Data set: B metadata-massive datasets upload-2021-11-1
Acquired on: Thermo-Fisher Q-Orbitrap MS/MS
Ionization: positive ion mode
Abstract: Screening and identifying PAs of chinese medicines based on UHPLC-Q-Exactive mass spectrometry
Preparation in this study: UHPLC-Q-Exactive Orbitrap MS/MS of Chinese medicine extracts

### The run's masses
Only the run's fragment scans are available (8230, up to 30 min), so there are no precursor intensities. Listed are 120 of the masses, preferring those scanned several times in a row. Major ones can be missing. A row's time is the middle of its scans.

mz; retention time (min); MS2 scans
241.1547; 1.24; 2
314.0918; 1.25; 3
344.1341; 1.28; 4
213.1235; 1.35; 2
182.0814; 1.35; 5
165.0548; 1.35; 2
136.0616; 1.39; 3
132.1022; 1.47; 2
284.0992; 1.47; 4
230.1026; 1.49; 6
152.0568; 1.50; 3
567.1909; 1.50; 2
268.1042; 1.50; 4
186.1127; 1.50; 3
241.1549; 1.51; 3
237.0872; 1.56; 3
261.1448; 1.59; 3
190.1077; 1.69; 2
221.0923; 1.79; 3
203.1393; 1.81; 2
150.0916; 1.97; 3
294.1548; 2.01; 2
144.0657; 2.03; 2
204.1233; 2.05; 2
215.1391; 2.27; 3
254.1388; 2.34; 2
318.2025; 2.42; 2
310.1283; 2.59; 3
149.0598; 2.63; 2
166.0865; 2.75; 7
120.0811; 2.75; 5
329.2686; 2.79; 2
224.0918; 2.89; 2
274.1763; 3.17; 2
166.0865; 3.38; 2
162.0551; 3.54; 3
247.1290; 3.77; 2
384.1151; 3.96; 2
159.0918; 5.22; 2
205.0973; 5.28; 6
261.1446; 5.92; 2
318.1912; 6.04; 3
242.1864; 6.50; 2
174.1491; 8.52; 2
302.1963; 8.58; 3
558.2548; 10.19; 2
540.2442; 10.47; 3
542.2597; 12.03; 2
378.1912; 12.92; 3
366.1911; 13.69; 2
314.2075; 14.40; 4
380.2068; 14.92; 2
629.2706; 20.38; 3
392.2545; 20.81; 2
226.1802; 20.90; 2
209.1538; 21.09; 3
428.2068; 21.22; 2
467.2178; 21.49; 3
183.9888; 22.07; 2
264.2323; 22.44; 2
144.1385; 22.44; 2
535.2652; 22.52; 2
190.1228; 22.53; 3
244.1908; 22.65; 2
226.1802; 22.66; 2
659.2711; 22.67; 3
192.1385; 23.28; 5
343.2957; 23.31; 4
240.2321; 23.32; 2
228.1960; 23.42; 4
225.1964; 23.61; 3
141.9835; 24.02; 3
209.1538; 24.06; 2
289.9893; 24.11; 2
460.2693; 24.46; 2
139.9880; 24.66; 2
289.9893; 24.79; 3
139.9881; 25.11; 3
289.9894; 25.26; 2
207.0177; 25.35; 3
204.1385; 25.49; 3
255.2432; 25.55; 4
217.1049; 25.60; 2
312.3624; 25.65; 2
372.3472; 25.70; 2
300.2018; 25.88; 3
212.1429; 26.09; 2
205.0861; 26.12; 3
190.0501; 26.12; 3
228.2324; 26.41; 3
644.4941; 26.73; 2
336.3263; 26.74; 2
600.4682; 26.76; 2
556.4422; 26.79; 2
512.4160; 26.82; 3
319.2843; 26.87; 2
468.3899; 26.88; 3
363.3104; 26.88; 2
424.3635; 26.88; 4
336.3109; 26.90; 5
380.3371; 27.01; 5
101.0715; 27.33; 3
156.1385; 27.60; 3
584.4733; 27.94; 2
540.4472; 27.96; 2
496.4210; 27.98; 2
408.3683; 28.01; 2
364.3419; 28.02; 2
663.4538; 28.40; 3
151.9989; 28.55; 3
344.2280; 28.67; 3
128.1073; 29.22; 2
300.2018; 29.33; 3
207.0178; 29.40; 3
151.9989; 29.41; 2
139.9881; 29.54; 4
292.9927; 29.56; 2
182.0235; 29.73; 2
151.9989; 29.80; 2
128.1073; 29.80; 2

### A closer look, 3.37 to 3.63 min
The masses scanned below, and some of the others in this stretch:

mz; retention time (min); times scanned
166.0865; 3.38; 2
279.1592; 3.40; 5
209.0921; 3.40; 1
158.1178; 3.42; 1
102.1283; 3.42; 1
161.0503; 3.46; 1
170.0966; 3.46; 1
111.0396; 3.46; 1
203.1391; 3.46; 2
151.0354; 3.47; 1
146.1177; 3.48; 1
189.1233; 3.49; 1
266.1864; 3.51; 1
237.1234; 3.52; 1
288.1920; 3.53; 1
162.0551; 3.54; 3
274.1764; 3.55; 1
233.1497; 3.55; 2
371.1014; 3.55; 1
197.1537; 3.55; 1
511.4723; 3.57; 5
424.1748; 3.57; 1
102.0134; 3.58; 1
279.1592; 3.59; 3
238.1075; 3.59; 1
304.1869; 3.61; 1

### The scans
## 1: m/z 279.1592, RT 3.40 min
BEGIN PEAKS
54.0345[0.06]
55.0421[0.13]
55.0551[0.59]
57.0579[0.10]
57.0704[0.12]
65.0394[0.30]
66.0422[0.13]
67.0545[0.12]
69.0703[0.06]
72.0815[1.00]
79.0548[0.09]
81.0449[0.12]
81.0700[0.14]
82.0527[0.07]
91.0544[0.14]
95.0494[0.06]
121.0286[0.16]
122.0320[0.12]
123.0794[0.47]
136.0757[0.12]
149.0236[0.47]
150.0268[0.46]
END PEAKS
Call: Ion C16H23O4+, likely [M+H]+ of C16H22O4; structure open.

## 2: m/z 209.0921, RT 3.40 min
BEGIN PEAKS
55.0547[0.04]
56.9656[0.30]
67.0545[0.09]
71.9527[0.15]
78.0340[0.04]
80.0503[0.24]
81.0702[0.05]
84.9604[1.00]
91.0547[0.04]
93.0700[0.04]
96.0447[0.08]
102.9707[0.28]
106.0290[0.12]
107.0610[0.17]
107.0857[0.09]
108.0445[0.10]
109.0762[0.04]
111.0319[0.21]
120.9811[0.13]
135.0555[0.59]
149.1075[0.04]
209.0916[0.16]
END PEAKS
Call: Ion formula probably C10H13N2O3+. Much of the strong signal is not assigned to this ion.

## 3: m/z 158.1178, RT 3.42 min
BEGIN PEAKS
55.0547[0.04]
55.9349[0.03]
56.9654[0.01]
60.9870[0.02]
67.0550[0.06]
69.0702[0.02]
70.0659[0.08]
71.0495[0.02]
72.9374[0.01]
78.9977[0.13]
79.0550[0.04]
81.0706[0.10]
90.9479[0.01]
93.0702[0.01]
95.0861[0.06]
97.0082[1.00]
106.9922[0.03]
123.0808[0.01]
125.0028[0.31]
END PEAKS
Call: Ion formula probably C8H16NO2+. Much of the strong signal is not assigned to this ion.

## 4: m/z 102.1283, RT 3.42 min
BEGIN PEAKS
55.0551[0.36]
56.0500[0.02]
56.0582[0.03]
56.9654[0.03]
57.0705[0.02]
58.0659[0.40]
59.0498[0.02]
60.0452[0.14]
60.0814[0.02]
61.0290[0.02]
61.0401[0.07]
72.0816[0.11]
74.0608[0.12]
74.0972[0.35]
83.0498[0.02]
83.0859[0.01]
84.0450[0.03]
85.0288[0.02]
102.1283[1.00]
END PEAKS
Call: Losses from the precursor: C2H4 to 74.0972. Low-mass fragments fit 57.0705 C4H9+.

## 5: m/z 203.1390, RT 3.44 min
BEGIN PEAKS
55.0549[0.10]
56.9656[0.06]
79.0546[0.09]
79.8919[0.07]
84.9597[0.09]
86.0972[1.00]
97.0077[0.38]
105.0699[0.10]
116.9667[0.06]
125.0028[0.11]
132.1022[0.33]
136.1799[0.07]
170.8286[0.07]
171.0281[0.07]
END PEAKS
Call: Ion C9H19N2O3+, likely [M+H]+ of C9H18N2O3; structure open.
Peaks: 55.0549 = C4H7+ (loss of C5H12N2O3); 79.0546 = C6H7+; 86.0972 = C5H12N+ (loss of C4H7NO3); 105.0699 = C8H9+; 132.1022 = C6H14NO2+ (loss of C3H5NO)
Possible structures for C9H18N2O3 [M+H]+ (probability): Ala-Ile, CCC(C)C(NC(=O)C(C)N)C(=O)O, p=0.16; Ala-Leu, CC(C)CC(NC(=O)C(C)N)C(=O)O, p=0.03; Leu-ala, CC(C)CC(N)C(=O)NC(C)C(=O)O, p=0.03; not listed, p=0.78

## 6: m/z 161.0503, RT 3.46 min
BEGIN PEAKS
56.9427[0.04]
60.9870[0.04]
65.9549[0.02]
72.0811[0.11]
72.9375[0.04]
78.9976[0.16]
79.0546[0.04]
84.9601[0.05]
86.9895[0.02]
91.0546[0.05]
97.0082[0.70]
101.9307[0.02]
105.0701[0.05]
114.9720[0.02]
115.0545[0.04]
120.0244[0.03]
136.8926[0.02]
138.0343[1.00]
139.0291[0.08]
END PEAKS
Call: No annotation.

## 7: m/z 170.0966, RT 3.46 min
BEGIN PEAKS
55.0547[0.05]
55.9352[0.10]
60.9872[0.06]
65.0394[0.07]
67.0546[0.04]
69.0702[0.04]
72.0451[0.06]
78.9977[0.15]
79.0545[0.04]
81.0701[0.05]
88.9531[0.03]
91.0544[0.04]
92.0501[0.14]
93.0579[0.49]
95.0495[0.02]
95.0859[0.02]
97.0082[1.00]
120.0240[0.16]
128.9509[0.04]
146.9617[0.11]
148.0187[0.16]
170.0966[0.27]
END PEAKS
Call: The ion is C12H12N+.

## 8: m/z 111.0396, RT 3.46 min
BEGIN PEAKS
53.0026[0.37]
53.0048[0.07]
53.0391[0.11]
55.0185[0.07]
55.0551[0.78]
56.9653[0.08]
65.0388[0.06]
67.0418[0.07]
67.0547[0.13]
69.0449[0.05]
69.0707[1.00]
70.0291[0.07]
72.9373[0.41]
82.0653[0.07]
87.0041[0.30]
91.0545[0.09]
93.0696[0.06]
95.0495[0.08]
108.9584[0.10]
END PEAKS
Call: Unknown.

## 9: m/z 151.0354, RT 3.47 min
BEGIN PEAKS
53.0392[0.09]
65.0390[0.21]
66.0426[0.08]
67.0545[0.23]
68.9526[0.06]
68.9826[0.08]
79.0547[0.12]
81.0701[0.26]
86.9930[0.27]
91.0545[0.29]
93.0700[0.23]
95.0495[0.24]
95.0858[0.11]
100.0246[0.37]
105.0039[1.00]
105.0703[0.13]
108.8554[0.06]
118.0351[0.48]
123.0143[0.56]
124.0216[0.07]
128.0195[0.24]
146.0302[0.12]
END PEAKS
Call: Low-mass fragments fit 95.0495 C6H7O+, 79.0547 C6H7+, 67.0545 C5H7+, 65.0390 C5H5+.

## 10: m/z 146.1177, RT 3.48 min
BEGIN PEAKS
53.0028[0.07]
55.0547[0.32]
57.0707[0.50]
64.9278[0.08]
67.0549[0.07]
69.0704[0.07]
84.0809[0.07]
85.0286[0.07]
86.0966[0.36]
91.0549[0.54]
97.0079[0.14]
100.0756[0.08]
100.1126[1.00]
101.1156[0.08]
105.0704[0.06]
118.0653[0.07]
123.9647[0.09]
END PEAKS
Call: The ion is C7H16NO2+.
Peaks: 53.0028 = C3HO+; 55.0547 = C4H7+ (loss of C3H9NO2); 57.0707 = C4H9+ (loss of C3H7NO2); 67.0549 = C5H7+; 69.0704 = C5H9+ (loss of C2H7NO2); 84.0809 = C5H10N+ (loss of C2H6O2); 86.0966 = C5H12N+ (loss of C2H4O2); 100.0756 = C5H10NO+ (loss of C2H6O); 100.1126 = C6H14N+ (loss of CH2O2)

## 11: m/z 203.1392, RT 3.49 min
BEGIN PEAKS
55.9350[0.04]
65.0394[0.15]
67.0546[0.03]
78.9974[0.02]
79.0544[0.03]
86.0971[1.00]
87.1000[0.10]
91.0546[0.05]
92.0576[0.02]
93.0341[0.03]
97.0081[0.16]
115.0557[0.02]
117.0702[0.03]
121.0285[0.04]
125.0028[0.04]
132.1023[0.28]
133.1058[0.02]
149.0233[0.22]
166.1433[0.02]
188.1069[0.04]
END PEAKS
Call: Ion C9H19N2O3+, likely [M+H]+ of C9H18N2O3; structure open.
Peaks: 65.0394 = C5H5+; 86.0971 = C5H12N+ (loss of C4H7NO3); 91.0546 = C7H7+; 132.1023 = C6H14NO2+ (loss of C3H5NO)
Possible structures for C9H18N2O3 [M+H]+ (probability): Ala-Leu, CC(C)CC(NC(=O)C(C)N)C(=O)O, p=0.49; Ala-Ile, CCC(C)C(NC(=O)C(C)N)C(=O)O, p=0.10; not listed, p=0.41

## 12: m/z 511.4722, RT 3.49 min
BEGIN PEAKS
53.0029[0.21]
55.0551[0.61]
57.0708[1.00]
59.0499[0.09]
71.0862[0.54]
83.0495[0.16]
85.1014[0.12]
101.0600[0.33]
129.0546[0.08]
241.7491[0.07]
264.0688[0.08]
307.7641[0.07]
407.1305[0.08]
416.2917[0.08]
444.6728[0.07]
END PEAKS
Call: Ion formula probably C32H63O4+. Class: Fatty Acyls.
Peaks: 53.0029 = C3HO+; 55.0551 = C4H7+; 57.0708 = C4H9+; 59.0499 = C3H7O+; 71.0862 = C5H11+; 83.0495 = C5H7O+; 85.1014 = C6H13+; 101.0600 = C5H9O2+; 129.0546 = C6H9O3+

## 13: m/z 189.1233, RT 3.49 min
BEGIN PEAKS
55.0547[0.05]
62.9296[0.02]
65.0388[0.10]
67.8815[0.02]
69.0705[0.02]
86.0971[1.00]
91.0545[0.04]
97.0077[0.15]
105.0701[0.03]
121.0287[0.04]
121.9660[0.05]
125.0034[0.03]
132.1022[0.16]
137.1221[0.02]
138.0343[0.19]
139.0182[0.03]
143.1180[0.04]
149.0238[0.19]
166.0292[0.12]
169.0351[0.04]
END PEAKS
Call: Ion C8H17N2O3+, likely [M+H]+ of C8H16N2O3; structure open. Class: Carboxylic acids and derivatives.
Peaks: 55.0547 = C4H7+ (loss of C4H10N2O3); 65.0388 = C5H5+; 86.0971 = C5H12N+ (loss of C3H5NO3); 91.0545 = C7H7+; 132.1022 = C6H14NO2+ (loss of C2H3NO)
Possible structures for C8H16N2O3 [M+H]+ (probability): Gly-Leu, CC(C)CC(NC(=O)CN)C(=O)O, p=0.19; Gly-Ile, CCC(C)C(NC(=O)CN)C(=O)O, p=0.09; not listed, p=0.72

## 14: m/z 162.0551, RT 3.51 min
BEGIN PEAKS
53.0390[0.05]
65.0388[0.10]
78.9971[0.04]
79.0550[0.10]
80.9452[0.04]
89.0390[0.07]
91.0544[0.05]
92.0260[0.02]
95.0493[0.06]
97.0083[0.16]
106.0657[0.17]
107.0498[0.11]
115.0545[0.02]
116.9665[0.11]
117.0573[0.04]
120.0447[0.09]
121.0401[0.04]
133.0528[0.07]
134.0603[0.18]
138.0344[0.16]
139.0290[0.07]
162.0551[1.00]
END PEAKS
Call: The ion is C9H8NO2+.
Peaks: 53.0390 = C4H5+ (loss of C5H3NO2); 65.0388 = C5H5+ (loss of C4H3NO2); 79.0550 = C6H7+ (loss of C3HNO2); 89.0390 = C7H5+ (loss of C2H3NO2); 91.0544 = C7H7+ (loss of C2HNO2); 92.0260 = C6H4O+•; 95.0493 = C6H7O+ (loss of C3HNO); 106.0657 = C7H8N+ (loss of C2O2); 107.0498 = C7H7O+ (loss of C2HNO); 117.0573 = C8H7N+•; 120.0447 = C7H6NO+ (loss of C2H2O); 133.0528 = C8H7NO+•; 134.0603 = C8H8NO+ (loss of CO); 162.0551 = C9H8NO2+ precursor

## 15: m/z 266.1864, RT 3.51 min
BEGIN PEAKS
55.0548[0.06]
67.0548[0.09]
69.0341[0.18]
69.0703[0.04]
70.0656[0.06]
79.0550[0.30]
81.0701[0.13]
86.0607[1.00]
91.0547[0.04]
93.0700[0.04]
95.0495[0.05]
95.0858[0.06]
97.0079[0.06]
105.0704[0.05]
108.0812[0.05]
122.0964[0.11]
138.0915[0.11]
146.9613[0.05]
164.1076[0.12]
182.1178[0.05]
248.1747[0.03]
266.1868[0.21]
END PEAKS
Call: Ion C14H24N3O2+; neutral C14H23N3O2, RDBE 5; structure open.
Peaks: 55.0548 = C4H7+; 67.0548 = C5H7+ (loss of C9H17N3O2); 69.0341 = C4H5O+ (loss of C10H19N3O); 70.0656 = C4H8N+ (loss of C10H16N2O2); 79.0550 = C6H7+ (loss of C8H17N3O2); 81.0701 = C6H9+ (loss of C8H15N3O2); 86.0607 = C4H8NO+ (loss of C10H16N2O); 93.0700 = C7H9+ (loss of C7H15N3O2); 95.0495 = C6H7O+ (loss of C8H17N3O); 95.0858 = C7H11+ (loss of C7H13N3O2); 105.0704 = C8H9+ (loss of C6H15N3O2); 108.0812 = C7H10N+ (loss of C7H14N2O2); 122.0964 = C8H12N+ (loss of C6H12N2O2); 138.0915 = C8H12NO+ (loss of C6H12N2O); 164.1076 = C10H14NO+ (loss of C4H10N2O); 182.1178 = C10H16NO2+ (loss of C4H8N2); 266.1868 = C14H24N3O2+ precursor

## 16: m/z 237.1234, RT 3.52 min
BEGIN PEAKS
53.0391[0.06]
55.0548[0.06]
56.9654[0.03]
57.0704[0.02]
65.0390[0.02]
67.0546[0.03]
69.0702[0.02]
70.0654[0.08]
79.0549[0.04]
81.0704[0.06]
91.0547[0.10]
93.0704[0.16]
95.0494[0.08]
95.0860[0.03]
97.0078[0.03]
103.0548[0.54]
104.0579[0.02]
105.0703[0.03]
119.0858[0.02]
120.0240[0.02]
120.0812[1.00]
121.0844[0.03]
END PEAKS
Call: Ion C12H17N2O3+, likely [M+H]+ of C12H16N2O3; structure open. Class: Carboxylic acids and derivatives.
Peaks: 53.0391 = C4H5+ (loss of C8H12N2O3); 55.0548 = C4H7+ (loss of C8H10N2O3); 70.0654 = C4H8N+ (loss of C8H9NO3); 79.0549 = C6H7+ (loss of C6H10N2O3); 81.0704 = C6H9+ (loss of C6H8N2O3); 91.0547 = C7H7+ (loss of C5H10N2O3); 93.0704 = C7H9+ (loss of C5H8N2O3); 95.0494 = C6H7O+ (loss of C6H10N2O2); 103.0548 = C8H7+ (loss of C4H10N2O3); 120.0812 = C8H10N+ (loss of C4H7NO3)

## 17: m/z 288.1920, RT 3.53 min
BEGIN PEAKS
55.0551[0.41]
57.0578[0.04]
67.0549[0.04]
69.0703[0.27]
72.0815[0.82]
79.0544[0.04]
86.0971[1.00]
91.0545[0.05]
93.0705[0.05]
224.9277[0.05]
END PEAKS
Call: Low-mass fragments fit 91.0545 C7H7+, 69.0703 C5H9+.

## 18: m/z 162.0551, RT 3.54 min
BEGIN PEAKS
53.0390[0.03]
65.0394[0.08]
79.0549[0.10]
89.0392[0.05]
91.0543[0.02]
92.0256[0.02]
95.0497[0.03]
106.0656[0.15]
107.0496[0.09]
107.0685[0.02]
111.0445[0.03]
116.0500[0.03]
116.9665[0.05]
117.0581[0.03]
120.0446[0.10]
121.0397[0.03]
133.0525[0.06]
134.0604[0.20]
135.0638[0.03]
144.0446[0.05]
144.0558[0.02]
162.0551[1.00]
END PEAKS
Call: Ion C9H8NO2+, likely [M+H]+ of C9H7NO2; structure open.
Peaks: 53.0390 = C4H5+ (loss of C5H3NO2); 65.0394 = C5H5+ (loss of C4H3NO2); 79.0549 = C6H7+ (loss of C3HNO2); 89.0392 = C7H5+ (loss of C2H3NO2); 91.0543 = C7H7+ (loss of C2HNO2); 95.0497 = C6H7O+ (loss of C3HNO); 106.0656 = C7H8N+ (loss of C2O2); 107.0496 = C7H7O+ (loss of C2HNO); 116.0500 = C8H6N+ (loss of CH2O2); 117.0581 = C8H7N+•; 120.0446 = C7H6NO+ (loss of C2H2O); 133.0525 = C8H7NO+•; 134.0604 = C8H8NO+ (loss of CO); 144.0446 = C9H6NO+ (loss of H2O); 162.0551 = C9H8NO2+ precursor

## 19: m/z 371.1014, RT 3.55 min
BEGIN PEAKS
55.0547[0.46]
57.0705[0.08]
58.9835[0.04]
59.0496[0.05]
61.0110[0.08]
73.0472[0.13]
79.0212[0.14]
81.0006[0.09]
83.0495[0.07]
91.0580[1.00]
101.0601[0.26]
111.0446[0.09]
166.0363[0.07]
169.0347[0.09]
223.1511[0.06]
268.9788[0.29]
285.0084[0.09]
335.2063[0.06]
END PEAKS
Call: Low-mass fragments fit 111.0446 C6H7O2+, 101.0601 C5H9O2+, 83.0495 C5H7O+, 59.0496 C3H7O+, 55.0547 C4H7+. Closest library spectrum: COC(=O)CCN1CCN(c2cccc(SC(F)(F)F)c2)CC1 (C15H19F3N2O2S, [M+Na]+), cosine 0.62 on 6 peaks; too weak to name it.

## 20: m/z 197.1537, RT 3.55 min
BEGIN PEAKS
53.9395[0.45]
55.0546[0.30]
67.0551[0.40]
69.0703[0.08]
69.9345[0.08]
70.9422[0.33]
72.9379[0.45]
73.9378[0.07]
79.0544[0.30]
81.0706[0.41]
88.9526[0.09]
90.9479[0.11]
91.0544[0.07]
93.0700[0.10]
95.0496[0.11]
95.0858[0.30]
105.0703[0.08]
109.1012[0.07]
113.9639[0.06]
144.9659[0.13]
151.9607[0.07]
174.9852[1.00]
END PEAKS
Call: The ion is C12H21O2+. Much of the strong signal is not assigned to this ion.

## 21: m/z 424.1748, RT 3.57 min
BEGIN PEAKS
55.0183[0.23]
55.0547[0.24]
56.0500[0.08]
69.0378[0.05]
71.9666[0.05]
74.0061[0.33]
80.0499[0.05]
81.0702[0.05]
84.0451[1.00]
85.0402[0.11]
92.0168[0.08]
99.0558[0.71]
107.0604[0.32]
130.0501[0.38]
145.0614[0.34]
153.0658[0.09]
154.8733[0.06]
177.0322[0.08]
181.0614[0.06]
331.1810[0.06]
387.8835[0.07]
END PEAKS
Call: Low-mass fragments fit 153.0658 C7H9N2O2+, 145.0614 C5H9N2O3+, 130.0501 C5H8NO3+, 107.0604 C6H7N2+, 99.0558 C4H7N2O+, 85.0402 C3H5N2O+, 84.0451 C4H6NO+, 80.0499 C5H6N+, 56.0500 C3H6N+, 55.0547 C4H7+, 55.0183 C3H3O+. Tentative formulas, best first: C16H30N3O8S+ 0.19.

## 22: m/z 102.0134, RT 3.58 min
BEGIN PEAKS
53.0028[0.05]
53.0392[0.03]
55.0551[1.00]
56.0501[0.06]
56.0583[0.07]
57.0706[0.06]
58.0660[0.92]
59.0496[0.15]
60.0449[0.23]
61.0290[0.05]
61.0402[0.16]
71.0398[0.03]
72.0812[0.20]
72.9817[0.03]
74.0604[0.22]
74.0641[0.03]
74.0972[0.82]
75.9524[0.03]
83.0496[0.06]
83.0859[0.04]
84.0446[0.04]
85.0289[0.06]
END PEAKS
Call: Unknown.

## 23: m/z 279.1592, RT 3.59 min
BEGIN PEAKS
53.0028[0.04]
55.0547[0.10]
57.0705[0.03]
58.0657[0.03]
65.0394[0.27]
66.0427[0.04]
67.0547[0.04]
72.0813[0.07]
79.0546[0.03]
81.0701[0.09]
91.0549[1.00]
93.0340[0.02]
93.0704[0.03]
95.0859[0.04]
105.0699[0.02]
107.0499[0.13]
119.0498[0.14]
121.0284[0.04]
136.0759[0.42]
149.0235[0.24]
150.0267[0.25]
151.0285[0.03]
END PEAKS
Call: Ion C16H23O4+, likely [M+H]+ of C16H22O4; structure open.
Peaks: 55.0547 = C4H7+; 65.0394 = C5H5+; 67.0547 = C5H7+; 81.0701 = C6H9+ (loss of C10H14O4); 91.0549 = C7H7+ (loss of C9H16O4); 107.0499 = C7H7O+ (loss of C9H16O3); 119.0498 = C8H7O+ (loss of C8H16O3); 121.0284 = C7H5O2+ (loss of C9H18O2); 149.0235 = C8H5O3+ (loss of C8H18O)
Possible structures for C16H22O4 [M+H]+ (probability): Dibutyl phthalate, CCCCOC(=O)c1ccccc1C(=O)OCCCC, p=0.46; Diisobutyl phthalate, CC(C)COC(=O)c1ccccc1C(=O)OCC(C)C, p=0.07; not listed, p=0.47

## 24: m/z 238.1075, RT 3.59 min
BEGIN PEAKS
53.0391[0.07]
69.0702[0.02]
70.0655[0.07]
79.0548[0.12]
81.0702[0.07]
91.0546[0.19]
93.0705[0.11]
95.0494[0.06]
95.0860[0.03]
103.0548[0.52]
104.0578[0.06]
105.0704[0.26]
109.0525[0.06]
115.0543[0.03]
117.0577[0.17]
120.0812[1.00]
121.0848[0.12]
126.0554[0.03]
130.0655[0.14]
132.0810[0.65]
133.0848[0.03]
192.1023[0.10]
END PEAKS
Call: Ion C12H16NO4+, likely [M+H]+ of C12H15NO4; structure open.
Peaks: 53.0391 = C4H5+ (loss of C8H11NO4); 70.0655 = C4H8N+ (loss of C8H8O4); 79.0548 = C6H7+ (loss of C6H9NO4); 81.0702 = C6H9+ (loss of C6H7NO4); 91.0546 = C7H7+ (loss of C5H9NO4); 93.0705 = C7H9+ (loss of C5H7NO4); 95.0494 = C6H7O+ (loss of C6H9NO3); 103.0548 = C8H7+ (loss of C4H9NO4); 105.0704 = C8H9+ (loss of C4H7NO4); 117.0577 = C8H7N+•; 120.0812 = C8H10N+ (loss of C4H6O4); 130.0655 = C9H8N+ (loss of C3H8O4); 132.0810 = C9H10N+ (loss of C3H6O4); 192.1023 = C11H14NO2+ (loss of CH2O2)
Possible structures for C12H15NO4 [M+H]+ (probability): 2-[(2-methoxyacetyl)amino]-3-phenylpropanoic acid, COCC(=O)NC(Cc1ccccc1)C(=O)O, p=0.06; N-lactoyl-phenylalanine, CC(O)C(=O)NC(Cc1ccccc1)C(=O)O, p=0.06; not listed, p=0.88

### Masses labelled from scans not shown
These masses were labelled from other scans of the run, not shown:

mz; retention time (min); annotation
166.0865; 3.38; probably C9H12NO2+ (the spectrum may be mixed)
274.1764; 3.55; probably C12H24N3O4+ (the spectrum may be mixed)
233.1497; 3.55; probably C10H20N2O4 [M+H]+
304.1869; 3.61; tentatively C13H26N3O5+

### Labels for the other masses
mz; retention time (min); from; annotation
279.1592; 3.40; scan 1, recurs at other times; probably C16H22O4 [M+H]+ (perhaps background, or a peak's tail)
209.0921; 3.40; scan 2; tentatively C10H13N2O3+ (the spectrum may be mixed)
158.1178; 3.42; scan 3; tentatively C8H16NO2+ (the spectrum may be mixed)
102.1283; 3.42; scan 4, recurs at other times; unknown (perhaps background, or a peak's tail)
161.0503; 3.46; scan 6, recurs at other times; unknown (perhaps background, or a peak's tail)
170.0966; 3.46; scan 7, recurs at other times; probably C12H12N+ (perhaps background, or a peak's tail)
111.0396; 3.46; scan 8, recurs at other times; unknown (perhaps background, or a peak's tail)
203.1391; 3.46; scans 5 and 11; probably C9H18N2O3 [M+H]+
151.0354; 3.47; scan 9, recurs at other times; unknown (perhaps background, or a peak's tail)
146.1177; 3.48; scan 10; C7H16NO2+
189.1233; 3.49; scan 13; probably C8H16N2O3 [M+H]+
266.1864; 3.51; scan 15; C14H24N3O2+
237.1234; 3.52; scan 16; probably C12H16N2O3 [M+H]+
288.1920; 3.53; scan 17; unknown
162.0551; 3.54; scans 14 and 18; probably C9H7NO2 [M+H]+
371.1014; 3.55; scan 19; unknown
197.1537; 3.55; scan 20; probably C12H21O2+ (the spectrum may be mixed)
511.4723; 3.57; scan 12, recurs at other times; tentatively C32H63O4+ (perhaps background, or a peak's tail)
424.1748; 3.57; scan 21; unknown
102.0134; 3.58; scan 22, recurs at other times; unknown (perhaps background, or a peak's tail)
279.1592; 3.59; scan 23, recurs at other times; probably C16H22O4 [M+H]+ (perhaps background, or a peak's tail)
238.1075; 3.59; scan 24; probably C12H15NO4 [M+H]+